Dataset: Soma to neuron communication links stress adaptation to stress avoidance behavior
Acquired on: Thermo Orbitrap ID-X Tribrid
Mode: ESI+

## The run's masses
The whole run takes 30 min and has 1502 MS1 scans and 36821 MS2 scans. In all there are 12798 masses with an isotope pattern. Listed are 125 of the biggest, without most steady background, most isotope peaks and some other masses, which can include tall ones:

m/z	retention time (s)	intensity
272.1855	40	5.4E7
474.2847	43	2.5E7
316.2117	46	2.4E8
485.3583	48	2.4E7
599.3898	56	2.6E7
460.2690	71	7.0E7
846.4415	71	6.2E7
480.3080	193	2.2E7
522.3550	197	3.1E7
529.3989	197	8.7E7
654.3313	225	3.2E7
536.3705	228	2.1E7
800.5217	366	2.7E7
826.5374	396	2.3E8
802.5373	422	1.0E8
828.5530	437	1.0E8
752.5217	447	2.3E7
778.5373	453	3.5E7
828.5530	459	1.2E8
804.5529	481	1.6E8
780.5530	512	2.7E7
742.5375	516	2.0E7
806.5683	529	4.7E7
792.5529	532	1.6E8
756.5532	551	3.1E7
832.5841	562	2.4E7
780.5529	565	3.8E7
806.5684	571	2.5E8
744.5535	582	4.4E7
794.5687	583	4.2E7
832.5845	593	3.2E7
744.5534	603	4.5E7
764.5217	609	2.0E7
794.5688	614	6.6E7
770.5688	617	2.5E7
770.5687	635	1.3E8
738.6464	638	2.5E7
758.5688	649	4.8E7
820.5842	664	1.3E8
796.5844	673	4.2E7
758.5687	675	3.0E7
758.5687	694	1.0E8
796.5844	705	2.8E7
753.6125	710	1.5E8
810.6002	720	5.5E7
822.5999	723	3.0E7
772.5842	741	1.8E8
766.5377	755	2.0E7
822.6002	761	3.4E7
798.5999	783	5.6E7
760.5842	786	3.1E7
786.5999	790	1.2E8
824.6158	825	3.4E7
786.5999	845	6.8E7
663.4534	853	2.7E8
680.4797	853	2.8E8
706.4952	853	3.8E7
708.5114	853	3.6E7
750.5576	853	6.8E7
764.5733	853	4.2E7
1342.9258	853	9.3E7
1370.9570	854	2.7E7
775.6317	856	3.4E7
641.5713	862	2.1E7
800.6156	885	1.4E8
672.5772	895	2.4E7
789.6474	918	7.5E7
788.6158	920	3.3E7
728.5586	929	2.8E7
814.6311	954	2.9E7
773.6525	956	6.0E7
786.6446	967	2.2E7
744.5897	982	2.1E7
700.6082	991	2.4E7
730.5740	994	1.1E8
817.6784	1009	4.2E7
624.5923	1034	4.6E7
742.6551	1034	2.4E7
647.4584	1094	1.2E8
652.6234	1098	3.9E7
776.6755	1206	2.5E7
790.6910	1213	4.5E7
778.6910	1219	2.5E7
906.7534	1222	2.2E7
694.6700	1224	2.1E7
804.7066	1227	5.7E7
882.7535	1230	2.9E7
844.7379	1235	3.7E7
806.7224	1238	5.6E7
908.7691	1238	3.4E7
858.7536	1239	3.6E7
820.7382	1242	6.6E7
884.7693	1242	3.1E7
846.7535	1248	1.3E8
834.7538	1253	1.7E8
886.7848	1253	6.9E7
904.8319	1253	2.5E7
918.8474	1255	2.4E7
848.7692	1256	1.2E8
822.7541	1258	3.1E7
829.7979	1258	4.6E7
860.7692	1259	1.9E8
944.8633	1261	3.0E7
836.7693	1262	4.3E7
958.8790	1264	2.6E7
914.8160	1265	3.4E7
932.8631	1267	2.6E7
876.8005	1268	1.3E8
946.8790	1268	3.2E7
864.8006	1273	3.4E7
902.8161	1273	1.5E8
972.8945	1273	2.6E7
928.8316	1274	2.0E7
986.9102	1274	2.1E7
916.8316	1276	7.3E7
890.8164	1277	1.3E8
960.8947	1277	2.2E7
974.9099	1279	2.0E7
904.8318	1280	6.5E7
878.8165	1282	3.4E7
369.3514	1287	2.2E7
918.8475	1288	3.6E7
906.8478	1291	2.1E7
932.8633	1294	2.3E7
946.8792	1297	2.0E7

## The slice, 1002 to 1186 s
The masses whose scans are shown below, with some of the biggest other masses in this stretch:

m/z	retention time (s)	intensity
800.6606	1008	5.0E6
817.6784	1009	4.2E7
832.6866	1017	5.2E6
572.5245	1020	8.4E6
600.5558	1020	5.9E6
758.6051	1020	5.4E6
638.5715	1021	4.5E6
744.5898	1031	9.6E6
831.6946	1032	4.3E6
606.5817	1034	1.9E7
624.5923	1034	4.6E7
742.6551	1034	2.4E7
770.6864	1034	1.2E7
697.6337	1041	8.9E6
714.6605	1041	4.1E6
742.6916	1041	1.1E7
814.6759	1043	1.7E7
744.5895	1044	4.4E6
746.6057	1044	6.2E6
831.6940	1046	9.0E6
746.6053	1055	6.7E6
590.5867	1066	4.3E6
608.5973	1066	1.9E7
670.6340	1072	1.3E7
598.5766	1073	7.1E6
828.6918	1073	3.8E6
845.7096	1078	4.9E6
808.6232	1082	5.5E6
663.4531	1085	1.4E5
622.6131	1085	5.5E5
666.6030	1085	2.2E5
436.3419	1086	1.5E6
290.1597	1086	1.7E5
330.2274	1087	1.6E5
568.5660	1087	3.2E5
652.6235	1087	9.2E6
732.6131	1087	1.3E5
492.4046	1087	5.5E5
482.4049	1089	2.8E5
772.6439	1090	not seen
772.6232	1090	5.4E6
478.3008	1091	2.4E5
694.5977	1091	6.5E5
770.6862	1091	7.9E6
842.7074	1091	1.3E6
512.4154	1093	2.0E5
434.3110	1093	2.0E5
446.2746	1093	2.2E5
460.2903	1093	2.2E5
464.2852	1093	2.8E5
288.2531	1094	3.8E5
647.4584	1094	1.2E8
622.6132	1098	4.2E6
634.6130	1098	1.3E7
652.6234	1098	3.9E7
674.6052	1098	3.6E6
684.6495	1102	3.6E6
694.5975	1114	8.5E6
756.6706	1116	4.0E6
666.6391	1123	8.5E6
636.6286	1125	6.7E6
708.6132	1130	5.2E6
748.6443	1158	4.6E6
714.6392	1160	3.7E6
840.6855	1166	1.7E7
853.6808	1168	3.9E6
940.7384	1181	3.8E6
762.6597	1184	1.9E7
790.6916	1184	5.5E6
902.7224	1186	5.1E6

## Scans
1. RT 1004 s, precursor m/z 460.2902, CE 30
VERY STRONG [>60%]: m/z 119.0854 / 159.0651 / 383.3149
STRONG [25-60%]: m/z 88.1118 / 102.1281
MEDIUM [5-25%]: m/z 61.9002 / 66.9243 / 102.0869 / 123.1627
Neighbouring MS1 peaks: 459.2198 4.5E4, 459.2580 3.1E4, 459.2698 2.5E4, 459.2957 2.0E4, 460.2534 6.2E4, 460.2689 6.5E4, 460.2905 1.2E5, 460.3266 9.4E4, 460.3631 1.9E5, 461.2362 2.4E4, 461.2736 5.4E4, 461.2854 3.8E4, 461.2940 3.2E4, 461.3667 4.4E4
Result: Low-mass fragments fit 159.0651 C7H11O4+, 119.0854 C9H11+, 88.1118 C5H14N+. The spectrum may be mixed.

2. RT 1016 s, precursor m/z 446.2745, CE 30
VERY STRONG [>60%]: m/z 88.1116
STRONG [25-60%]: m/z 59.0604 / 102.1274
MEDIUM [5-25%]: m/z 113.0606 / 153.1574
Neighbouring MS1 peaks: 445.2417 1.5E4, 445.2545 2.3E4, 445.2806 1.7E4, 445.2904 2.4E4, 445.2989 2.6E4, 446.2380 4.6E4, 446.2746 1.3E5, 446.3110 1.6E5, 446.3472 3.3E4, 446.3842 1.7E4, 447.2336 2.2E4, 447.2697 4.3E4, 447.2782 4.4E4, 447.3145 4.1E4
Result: Low-mass fragments fit 102.1274 C6H16N+, 88.1116 C5H14N+, 59.0604 C2H7N2+. The spectrum may be mixed.

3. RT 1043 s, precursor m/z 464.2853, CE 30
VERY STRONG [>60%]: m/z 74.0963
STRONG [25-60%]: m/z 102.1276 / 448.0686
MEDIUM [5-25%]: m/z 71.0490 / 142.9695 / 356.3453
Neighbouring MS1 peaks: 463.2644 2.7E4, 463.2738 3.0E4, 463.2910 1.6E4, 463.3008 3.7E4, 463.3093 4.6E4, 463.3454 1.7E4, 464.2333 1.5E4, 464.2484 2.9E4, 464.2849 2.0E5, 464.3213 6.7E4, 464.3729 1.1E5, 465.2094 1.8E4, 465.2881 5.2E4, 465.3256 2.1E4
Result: Best ion formula, uncertain: C22H42NO9+. This ion alone may not settle the call. (p = 0.73) The spectrum may be mixed.
Annotated peaks:
71.0490: C4H7O+
74.0963: C4H12N+
102.1276: C6H16N+

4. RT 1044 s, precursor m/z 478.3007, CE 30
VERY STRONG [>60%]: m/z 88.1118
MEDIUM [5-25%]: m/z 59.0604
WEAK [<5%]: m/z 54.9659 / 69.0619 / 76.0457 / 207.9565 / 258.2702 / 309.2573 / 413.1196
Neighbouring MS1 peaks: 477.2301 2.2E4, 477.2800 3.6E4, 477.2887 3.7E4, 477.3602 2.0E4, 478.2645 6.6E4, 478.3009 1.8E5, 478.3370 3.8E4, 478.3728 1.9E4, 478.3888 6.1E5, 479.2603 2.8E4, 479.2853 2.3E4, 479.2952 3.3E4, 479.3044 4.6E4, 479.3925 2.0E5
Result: Low-mass fragments fit 88.1118 C5H14N+, 59.0604 C2H7N2+. The spectrum may be mixed.

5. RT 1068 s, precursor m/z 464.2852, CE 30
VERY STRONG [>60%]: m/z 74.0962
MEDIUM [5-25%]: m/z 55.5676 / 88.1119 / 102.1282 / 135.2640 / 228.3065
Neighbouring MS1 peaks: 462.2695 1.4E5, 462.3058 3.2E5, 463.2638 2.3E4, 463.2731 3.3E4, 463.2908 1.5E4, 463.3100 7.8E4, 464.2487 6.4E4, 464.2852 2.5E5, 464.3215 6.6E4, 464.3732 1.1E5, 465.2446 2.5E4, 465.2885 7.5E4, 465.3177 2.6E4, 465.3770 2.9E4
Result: Best ion formula, uncertain: C22H42NO9+. This ion alone may not settle the call. (p = 0.73).
Annotated peaks:
74.0962: C4H12N+
88.1119: C5H14N+
102.1282: C6H16N+

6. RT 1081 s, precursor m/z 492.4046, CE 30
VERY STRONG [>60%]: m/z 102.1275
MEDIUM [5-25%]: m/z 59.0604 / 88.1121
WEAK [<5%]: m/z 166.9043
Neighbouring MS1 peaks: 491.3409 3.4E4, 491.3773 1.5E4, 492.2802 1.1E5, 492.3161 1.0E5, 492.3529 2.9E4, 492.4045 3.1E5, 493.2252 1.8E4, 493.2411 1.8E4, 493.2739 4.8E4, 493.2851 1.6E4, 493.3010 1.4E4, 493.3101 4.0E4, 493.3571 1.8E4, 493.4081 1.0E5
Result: Best ion formula, uncertain: C30H54NO4+. (p = 0.65).
Annotated peaks:
88.1121: C5H14N+
102.1275: C6H16N+

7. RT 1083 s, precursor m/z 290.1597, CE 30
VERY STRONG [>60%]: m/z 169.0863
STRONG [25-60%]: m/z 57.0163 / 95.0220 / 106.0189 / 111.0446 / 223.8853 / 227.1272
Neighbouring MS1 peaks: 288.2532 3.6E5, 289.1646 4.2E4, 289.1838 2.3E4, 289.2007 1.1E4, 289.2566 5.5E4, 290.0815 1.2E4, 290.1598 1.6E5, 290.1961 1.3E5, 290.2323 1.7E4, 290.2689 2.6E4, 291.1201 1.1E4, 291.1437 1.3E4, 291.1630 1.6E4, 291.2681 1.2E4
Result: Composition C13H24NO6+; not identified further. A better scan would help confirm this. (p = 0.96) The spectrum may be mixed.
Annotated peaks:
111.0446: C6H7O2+
169.0863: C9H13O3+
227.1272: C12H19O4+

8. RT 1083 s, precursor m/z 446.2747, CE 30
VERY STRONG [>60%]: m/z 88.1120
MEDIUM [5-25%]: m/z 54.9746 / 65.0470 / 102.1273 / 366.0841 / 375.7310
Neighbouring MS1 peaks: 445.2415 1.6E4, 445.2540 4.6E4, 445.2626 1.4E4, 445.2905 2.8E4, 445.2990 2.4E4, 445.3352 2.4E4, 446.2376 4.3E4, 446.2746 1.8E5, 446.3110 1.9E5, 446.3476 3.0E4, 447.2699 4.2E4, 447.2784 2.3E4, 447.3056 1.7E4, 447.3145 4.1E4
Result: Low-mass fragments fit 102.1273 C6H16N+, 88.1120 C5H14N+. Tentative formulas, best first: C22H40NO8+, score 0.39. The spectrum may be mixed.

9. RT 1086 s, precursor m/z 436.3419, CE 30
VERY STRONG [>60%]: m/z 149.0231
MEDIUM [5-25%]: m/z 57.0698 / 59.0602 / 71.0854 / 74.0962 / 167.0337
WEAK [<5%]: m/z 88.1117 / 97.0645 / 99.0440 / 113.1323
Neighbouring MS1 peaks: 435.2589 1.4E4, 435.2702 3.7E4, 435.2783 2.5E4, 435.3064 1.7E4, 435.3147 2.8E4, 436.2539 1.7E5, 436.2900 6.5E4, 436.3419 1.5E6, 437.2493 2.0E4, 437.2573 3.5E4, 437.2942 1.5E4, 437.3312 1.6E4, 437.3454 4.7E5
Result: Likely formula C26H42O4 ([M+NH4]+, ion C26H46NO4+). (p = 0.97). Likely class: Benzene and substituted derivatives.
Annotated peaks:
57.0698: C4H9+
71.0854: C5H11+
149.0231: C8H5O3+
167.0337: C8H7O4+

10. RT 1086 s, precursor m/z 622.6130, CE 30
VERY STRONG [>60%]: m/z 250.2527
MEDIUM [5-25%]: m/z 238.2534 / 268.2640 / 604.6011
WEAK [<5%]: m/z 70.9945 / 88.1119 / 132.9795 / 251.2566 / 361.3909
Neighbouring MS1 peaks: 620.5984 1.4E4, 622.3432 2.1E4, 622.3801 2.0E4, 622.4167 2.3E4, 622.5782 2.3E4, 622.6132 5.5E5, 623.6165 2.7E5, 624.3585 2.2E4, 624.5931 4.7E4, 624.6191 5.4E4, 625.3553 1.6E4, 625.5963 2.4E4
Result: Likely formula C40H79NO3 ([M+H]+, ion C40H80NO3+). (p = 0.99). Likely class: Sphingolipids.
Annotated peaks:
238.2534: C16H32N+
250.2527: C17H32N+
604.6011: C40H78NO2+

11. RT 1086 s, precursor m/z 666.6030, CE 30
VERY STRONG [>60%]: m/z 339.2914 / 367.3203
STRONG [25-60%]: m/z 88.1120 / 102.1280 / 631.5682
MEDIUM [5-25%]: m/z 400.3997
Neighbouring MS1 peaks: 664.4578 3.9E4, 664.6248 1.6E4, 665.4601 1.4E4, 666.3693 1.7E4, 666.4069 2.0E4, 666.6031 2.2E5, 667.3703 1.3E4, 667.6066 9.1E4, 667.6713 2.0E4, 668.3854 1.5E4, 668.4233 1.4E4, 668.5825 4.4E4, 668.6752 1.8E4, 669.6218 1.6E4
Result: Composition C41H80NO5+; not identified further. (p = 1.00). Likely class: Glycerolipids.
Annotated peaks:
339.2914: C24H37N+•
367.3203: C23H43O3+

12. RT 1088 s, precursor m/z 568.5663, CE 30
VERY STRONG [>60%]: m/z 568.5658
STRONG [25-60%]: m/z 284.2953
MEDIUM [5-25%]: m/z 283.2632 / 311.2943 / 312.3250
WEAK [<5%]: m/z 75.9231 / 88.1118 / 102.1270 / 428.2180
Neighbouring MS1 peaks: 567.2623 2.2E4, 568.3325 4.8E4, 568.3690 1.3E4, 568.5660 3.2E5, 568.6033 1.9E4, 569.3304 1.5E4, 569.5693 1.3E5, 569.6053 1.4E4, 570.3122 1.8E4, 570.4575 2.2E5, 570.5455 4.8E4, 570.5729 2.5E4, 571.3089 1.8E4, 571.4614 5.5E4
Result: Composition C36H74NO3+; not identified further. (p = 0.99). Likely class: Fatty Acyls.
Annotated peaks:
283.2632: C18H35O2+
311.2943: C20H39O2+
312.3250: C20H42NO+
568.5658: C36H74NO3+ (precursor)

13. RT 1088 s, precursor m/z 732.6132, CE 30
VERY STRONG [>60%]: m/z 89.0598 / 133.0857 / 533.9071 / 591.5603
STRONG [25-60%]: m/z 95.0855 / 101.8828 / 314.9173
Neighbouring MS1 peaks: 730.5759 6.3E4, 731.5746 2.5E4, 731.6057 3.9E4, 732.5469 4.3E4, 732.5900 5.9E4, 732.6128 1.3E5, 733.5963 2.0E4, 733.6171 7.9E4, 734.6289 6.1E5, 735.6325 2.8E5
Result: Best ion formula, uncertain: C45H82NO6+. A better scan would help confirm this.

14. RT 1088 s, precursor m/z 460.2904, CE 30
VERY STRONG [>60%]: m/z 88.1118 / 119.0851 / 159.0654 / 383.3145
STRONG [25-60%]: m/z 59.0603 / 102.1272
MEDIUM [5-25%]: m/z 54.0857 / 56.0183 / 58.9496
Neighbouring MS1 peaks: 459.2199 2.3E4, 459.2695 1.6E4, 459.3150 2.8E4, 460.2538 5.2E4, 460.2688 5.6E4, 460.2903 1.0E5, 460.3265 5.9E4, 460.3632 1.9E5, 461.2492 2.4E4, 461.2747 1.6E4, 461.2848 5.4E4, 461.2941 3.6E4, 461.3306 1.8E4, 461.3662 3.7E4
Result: Low-mass fragments fit 119.0851 C9H11+, 102.1272 C6H16N+, 88.1118 C5H14N+, 59.0603 C2H7N2+. The spectrum may be mixed.

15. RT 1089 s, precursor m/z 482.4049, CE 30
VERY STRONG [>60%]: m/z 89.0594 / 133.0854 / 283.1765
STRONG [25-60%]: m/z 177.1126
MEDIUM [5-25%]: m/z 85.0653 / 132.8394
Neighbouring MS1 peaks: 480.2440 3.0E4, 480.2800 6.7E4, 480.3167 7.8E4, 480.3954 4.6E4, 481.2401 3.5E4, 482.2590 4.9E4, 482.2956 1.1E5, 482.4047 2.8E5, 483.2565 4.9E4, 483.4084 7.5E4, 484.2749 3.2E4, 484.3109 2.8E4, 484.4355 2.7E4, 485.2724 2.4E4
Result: Likely formula C25H52O7 ([M+NH4]+, ion C25H56NO7+). (p = 0.93). Likely class: Organooxygen compounds.
Annotated peaks:
85.0653: C5H9O+
Structure candidates for C25H52O7 [M+NH4]+, most likely first:
CCCCCCCCCCCCCOCCOCCOCCOCCOCCOCCO (28%)
CCCCCCCCCCCC(C)OCCOCCOCCOCCOCCOCCO (in silico) (6%)
none of these (66%)

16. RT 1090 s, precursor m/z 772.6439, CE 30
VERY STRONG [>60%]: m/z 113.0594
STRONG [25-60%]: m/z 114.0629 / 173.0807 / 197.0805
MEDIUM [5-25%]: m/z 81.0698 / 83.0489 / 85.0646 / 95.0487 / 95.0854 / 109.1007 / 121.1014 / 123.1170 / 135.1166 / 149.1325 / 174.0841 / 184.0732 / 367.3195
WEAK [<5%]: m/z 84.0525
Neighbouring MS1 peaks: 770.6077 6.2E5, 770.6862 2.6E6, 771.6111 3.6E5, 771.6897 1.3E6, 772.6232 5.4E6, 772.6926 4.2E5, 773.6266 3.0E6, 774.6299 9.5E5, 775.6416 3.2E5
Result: Low-mass fragments fit 173.0807 C8H13O4+, 149.1325 C11H17+, 135.1166 C10H15+, 123.1170 C9H15+, 121.1014 C9H13+, 113.0594 C6H9O2+, 109.1007 C8H13+, 95.0854 C7H11+, 95.0487 C6H7O+, 85.0646 C5H9O+, 83.0489 C5H7O+, 81.0698 C6H9+.

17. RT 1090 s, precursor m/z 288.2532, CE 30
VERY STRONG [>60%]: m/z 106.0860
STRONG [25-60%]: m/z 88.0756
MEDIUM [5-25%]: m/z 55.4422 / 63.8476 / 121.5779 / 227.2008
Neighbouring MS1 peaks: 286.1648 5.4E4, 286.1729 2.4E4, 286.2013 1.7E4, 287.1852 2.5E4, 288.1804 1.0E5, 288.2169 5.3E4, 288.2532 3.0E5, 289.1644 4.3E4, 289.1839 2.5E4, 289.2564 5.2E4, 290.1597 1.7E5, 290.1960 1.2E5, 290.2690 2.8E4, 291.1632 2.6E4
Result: [M+H]+ of C16H33NO3: Lauryl diethanolamide, CCCCCCCCCCCC(=O)N(CCO)CCO, or an isomer much like it. (p = 0.99). Likely class: Fatty Acyls.
Annotated peaks:
88.0756: C4H10NO+
106.0860: C4H12NO2+
227.2008: C14H27O2+
Structure candidates for C16H33NO3 [M+H]+, most likely first:
Lauryl diethanolamide, CCCCCCCCCCCC(=O)N(CCO)CCO (16%)
none of these (84%)

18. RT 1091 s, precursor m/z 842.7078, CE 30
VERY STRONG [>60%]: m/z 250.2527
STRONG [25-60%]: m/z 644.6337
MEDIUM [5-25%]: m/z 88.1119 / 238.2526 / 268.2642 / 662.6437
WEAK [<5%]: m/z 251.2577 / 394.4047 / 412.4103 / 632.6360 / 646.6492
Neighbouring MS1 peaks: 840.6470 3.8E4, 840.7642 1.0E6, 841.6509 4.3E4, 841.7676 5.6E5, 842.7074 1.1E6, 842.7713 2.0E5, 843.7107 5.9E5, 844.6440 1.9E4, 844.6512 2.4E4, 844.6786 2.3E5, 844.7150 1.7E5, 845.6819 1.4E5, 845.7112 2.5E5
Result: Lipid HexCer 43:1;O3 (C49H95NO9, [M+H]+); chains and positions are not fixed. (p = 0.97).
Annotated peaks:
88.1119: C5H14N+
238.2526: C16H32N+
250.2527: C17H32N+
644.6337: C43H82NO2+
646.6492: C43H84NO2+
662.6437: C43H84NO3+

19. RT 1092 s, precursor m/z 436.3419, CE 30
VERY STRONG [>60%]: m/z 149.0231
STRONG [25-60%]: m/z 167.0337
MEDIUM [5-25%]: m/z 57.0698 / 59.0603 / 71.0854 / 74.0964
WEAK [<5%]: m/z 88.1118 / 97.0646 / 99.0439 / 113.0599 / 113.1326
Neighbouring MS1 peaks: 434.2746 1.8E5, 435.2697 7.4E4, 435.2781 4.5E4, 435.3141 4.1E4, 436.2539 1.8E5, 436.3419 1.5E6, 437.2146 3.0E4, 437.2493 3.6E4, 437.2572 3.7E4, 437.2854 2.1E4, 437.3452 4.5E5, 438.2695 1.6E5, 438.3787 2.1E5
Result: Likely formula C26H42O4 ([M+NH4]+, ion C26H46NO4+). (p = 0.97). Likely class: Benzene and substituted derivatives.
Annotated peaks:
57.0698: C4H9+
71.0854: C5H11+
149.0231: C8H5O3+
167.0337: C8H7O4+

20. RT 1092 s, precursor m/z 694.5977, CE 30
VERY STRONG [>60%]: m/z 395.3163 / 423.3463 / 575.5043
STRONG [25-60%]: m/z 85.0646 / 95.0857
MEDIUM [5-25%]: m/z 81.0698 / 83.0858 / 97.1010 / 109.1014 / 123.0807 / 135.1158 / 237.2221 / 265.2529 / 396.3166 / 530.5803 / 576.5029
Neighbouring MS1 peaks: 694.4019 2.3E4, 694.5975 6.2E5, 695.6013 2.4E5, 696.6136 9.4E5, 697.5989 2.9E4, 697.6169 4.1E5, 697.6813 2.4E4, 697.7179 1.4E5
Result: Composition C42H80NO6+; not identified further. (p = 0.98). Likely class: Glycerolipids.
Annotated peaks:
81.0698: C6H9+
83.0858: C6H11+
85.0646: C5H9O+
95.0857: C7H11+
97.1010: C7H13+
109.1014: C8H13+
123.0807: C8H11O+
135.1158: C10H15+
265.2529: C18H33O+
423.3463: C26H47O4+
575.5043: C40H65NO+•

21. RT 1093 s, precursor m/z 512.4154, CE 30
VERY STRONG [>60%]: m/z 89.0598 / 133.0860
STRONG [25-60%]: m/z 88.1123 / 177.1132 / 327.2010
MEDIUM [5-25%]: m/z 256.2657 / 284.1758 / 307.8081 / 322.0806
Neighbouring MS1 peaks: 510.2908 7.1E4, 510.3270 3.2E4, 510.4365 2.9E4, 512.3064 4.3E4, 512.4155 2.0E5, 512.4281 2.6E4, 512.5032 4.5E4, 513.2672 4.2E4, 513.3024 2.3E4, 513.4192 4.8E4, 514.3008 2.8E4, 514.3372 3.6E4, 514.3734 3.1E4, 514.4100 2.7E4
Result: Composition C26H58NO8+; not identified further. (p = 0.99). Likely class: Organooxygen compounds.
Annotated peaks:
89.0598: C4H9O2+
133.0860: C6H13O3+
327.2010: C14H31O8+

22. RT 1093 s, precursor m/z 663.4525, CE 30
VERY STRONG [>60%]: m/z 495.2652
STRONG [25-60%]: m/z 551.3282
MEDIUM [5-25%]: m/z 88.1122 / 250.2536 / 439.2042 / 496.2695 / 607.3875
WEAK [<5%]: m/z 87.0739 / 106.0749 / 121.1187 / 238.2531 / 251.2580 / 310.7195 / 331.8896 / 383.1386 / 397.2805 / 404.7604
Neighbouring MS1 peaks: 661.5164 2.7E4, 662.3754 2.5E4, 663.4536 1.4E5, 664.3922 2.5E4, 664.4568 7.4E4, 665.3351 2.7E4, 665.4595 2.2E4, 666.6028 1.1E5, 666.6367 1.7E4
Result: Tris(2,4-di-tert-butylphenyl)phosphate, C42H63O4P, [M+H]+, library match (level 2). SMILES CC(C)(C)c1ccc(OP(=O)(Oc2ccc(C(C)(C)C)cc2C(C)(C)C)Oc2ccc(C(C)(C)C)cc2C(C)(C)C)c(C(C)(C)C)c1. Compound class: Organic phosphoric acids and derivatives.
Annotated peaks:
495.2652: C30H40O4P+
551.3282: C34H48O4P+

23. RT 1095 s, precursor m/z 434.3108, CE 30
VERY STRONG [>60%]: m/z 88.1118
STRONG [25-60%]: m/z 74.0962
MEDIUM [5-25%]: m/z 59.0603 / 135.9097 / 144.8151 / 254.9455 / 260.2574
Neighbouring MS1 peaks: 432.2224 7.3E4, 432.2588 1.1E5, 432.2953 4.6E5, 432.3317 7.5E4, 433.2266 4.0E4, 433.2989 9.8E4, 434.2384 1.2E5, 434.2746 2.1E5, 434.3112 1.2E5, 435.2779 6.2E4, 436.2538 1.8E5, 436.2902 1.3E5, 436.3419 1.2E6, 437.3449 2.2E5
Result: Best ion formula, uncertain: C22H44NO7+. This ion alone may not settle the call. (p = 0.78) The spectrum may be mixed.
Annotated peaks:
74.0962: C4H12N+
88.1118: C5H14N+
260.2574: C15H34NO2+

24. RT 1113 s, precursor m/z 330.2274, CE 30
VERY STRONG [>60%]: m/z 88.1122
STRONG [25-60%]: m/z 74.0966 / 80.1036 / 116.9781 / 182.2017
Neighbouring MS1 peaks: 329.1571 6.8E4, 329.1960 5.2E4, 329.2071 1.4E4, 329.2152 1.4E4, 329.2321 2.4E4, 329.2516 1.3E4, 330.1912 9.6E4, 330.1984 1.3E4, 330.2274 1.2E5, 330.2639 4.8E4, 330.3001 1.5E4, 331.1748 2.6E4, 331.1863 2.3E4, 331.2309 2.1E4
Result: Best ion formula, uncertain: C17H32NO5+. (p = 0.89) The spectrum may be mixed.
Annotated peaks:
74.0966: C4H12N+
88.1122: C5H14N+
Structure candidates for C17H28O5 [M+NH4]+, most likely first:
Arteether, CCOC1OC2OC3(C)CCC4C(C)CCC(C1C)C24OO3 (26%)
none of these (74%)

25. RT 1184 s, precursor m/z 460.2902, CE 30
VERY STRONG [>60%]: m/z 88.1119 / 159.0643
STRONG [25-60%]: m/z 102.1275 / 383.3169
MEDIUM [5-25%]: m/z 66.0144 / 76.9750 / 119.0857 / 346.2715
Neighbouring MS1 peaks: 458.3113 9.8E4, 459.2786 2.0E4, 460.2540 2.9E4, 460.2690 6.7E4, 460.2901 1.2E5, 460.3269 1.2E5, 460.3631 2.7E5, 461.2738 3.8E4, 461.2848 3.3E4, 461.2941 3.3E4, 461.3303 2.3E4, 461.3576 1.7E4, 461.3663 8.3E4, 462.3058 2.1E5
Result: Low-mass fragments fit 119.0857 C9H11+, 102.1275 C6H16N+, 88.1119 C5H14N+. The spectrum may be mixed.

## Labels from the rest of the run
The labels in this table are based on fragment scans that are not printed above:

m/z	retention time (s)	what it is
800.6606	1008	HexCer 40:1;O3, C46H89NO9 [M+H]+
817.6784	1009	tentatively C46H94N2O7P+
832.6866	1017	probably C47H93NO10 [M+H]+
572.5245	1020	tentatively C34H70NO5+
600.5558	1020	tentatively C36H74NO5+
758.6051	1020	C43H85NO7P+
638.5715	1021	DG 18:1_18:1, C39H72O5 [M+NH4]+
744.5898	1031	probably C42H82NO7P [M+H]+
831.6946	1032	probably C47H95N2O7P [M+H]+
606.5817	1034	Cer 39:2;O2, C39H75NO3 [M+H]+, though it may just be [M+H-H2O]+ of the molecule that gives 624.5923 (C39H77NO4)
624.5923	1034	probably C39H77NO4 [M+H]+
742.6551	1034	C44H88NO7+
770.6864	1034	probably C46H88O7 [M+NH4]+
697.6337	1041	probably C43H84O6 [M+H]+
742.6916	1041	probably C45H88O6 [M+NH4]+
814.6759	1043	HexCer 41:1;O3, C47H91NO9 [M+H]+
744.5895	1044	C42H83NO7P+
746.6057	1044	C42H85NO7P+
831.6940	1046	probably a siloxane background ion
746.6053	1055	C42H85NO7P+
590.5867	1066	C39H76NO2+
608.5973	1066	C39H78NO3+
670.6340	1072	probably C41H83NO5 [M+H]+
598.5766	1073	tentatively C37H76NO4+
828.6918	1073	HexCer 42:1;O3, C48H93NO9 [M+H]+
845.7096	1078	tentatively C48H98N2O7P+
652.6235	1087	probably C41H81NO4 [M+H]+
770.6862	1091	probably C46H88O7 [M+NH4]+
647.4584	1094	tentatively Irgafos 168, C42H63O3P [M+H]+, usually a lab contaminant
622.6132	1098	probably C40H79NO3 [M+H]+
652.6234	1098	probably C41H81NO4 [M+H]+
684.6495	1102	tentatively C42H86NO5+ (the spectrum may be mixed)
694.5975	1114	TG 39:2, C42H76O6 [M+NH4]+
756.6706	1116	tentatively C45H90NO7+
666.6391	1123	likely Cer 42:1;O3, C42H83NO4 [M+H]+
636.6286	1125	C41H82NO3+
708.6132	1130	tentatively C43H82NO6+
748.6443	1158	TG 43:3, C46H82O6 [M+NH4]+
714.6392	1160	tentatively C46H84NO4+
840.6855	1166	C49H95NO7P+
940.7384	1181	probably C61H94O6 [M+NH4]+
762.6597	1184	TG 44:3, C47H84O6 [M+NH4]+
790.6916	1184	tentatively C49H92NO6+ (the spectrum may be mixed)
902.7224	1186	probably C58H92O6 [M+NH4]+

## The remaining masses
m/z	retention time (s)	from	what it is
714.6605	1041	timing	probably [M+NH4]+ of the molecule that gives 697.6337 (C43H84O6)
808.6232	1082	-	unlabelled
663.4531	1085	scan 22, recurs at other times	putatively Tris(2,4-di-tert-butylphenyl)phosphate, C42H63O4P [M+H]+, usually a lab contaminant (perhaps background, or a peak's tail)
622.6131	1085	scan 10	probably C40H79NO3 [M+H]+
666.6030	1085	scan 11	C41H80NO5+
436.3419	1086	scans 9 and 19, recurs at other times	probably C26H42O4 [M+NH4]+ (perhaps background, or a peak's tail)
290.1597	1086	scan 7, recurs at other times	probably C13H24NO6+ (the spectrum may be mixed) (perhaps background, or a peak's tail)
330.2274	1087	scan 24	tentatively C17H32NO5+ (the spectrum may be mixed)
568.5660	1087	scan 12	C36H74NO3+
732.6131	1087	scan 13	tentatively C45H82NO6+
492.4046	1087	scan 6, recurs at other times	tentatively C30H54NO4+ (perhaps background, or a peak's tail)
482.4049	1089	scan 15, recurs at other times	probably C25H52O7 [M+NH4]+ (perhaps background, or a peak's tail)
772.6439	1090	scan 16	unlabelled
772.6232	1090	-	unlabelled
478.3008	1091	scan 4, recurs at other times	unlabelled (perhaps background, or a peak's tail)
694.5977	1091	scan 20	C42H80NO6+
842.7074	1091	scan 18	HexCer 43:1;O3, C49H95NO9 [M+H]+
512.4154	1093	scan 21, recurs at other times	C26H58NO8+ (perhaps background, or a peak's tail)
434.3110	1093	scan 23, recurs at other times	tentatively C22H44NO7+ (the spectrum may be mixed) (perhaps background, or a peak's tail)
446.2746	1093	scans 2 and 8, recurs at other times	unlabelled (perhaps background, or a peak's tail)
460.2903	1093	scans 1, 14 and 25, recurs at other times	unlabelled (perhaps background, or a peak's tail)
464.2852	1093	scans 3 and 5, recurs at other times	tentatively C22H42NO9+ (the spectrum may be mixed) (perhaps background, or a peak's tail)
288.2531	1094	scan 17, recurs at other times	Lauryl diethanolamide or an isomer, C16H33NO3 [M+H]+, usually a lab contaminant (perhaps background, or a peak's tail)
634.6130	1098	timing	probably [M+H-H2O]+ of the molecule that gives 652.6234 (C41H81NO4)
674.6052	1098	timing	probably [M+Na]+ of the molecule that gives 652.6234 (C41H81NO4)
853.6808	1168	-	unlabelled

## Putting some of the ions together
- At 1041 s, 2 masses probably come from one molecule, C43H84O6: 697.6337 [M+H]+ and 714.6605 [M+NH4]+.
- At 1098 s, 3 masses probably come from one molecule, C41H81NO4: 652.6234 [M+H]+, 674.6052 [M+Na]+ and 634.6130 [M+H-H2O]+.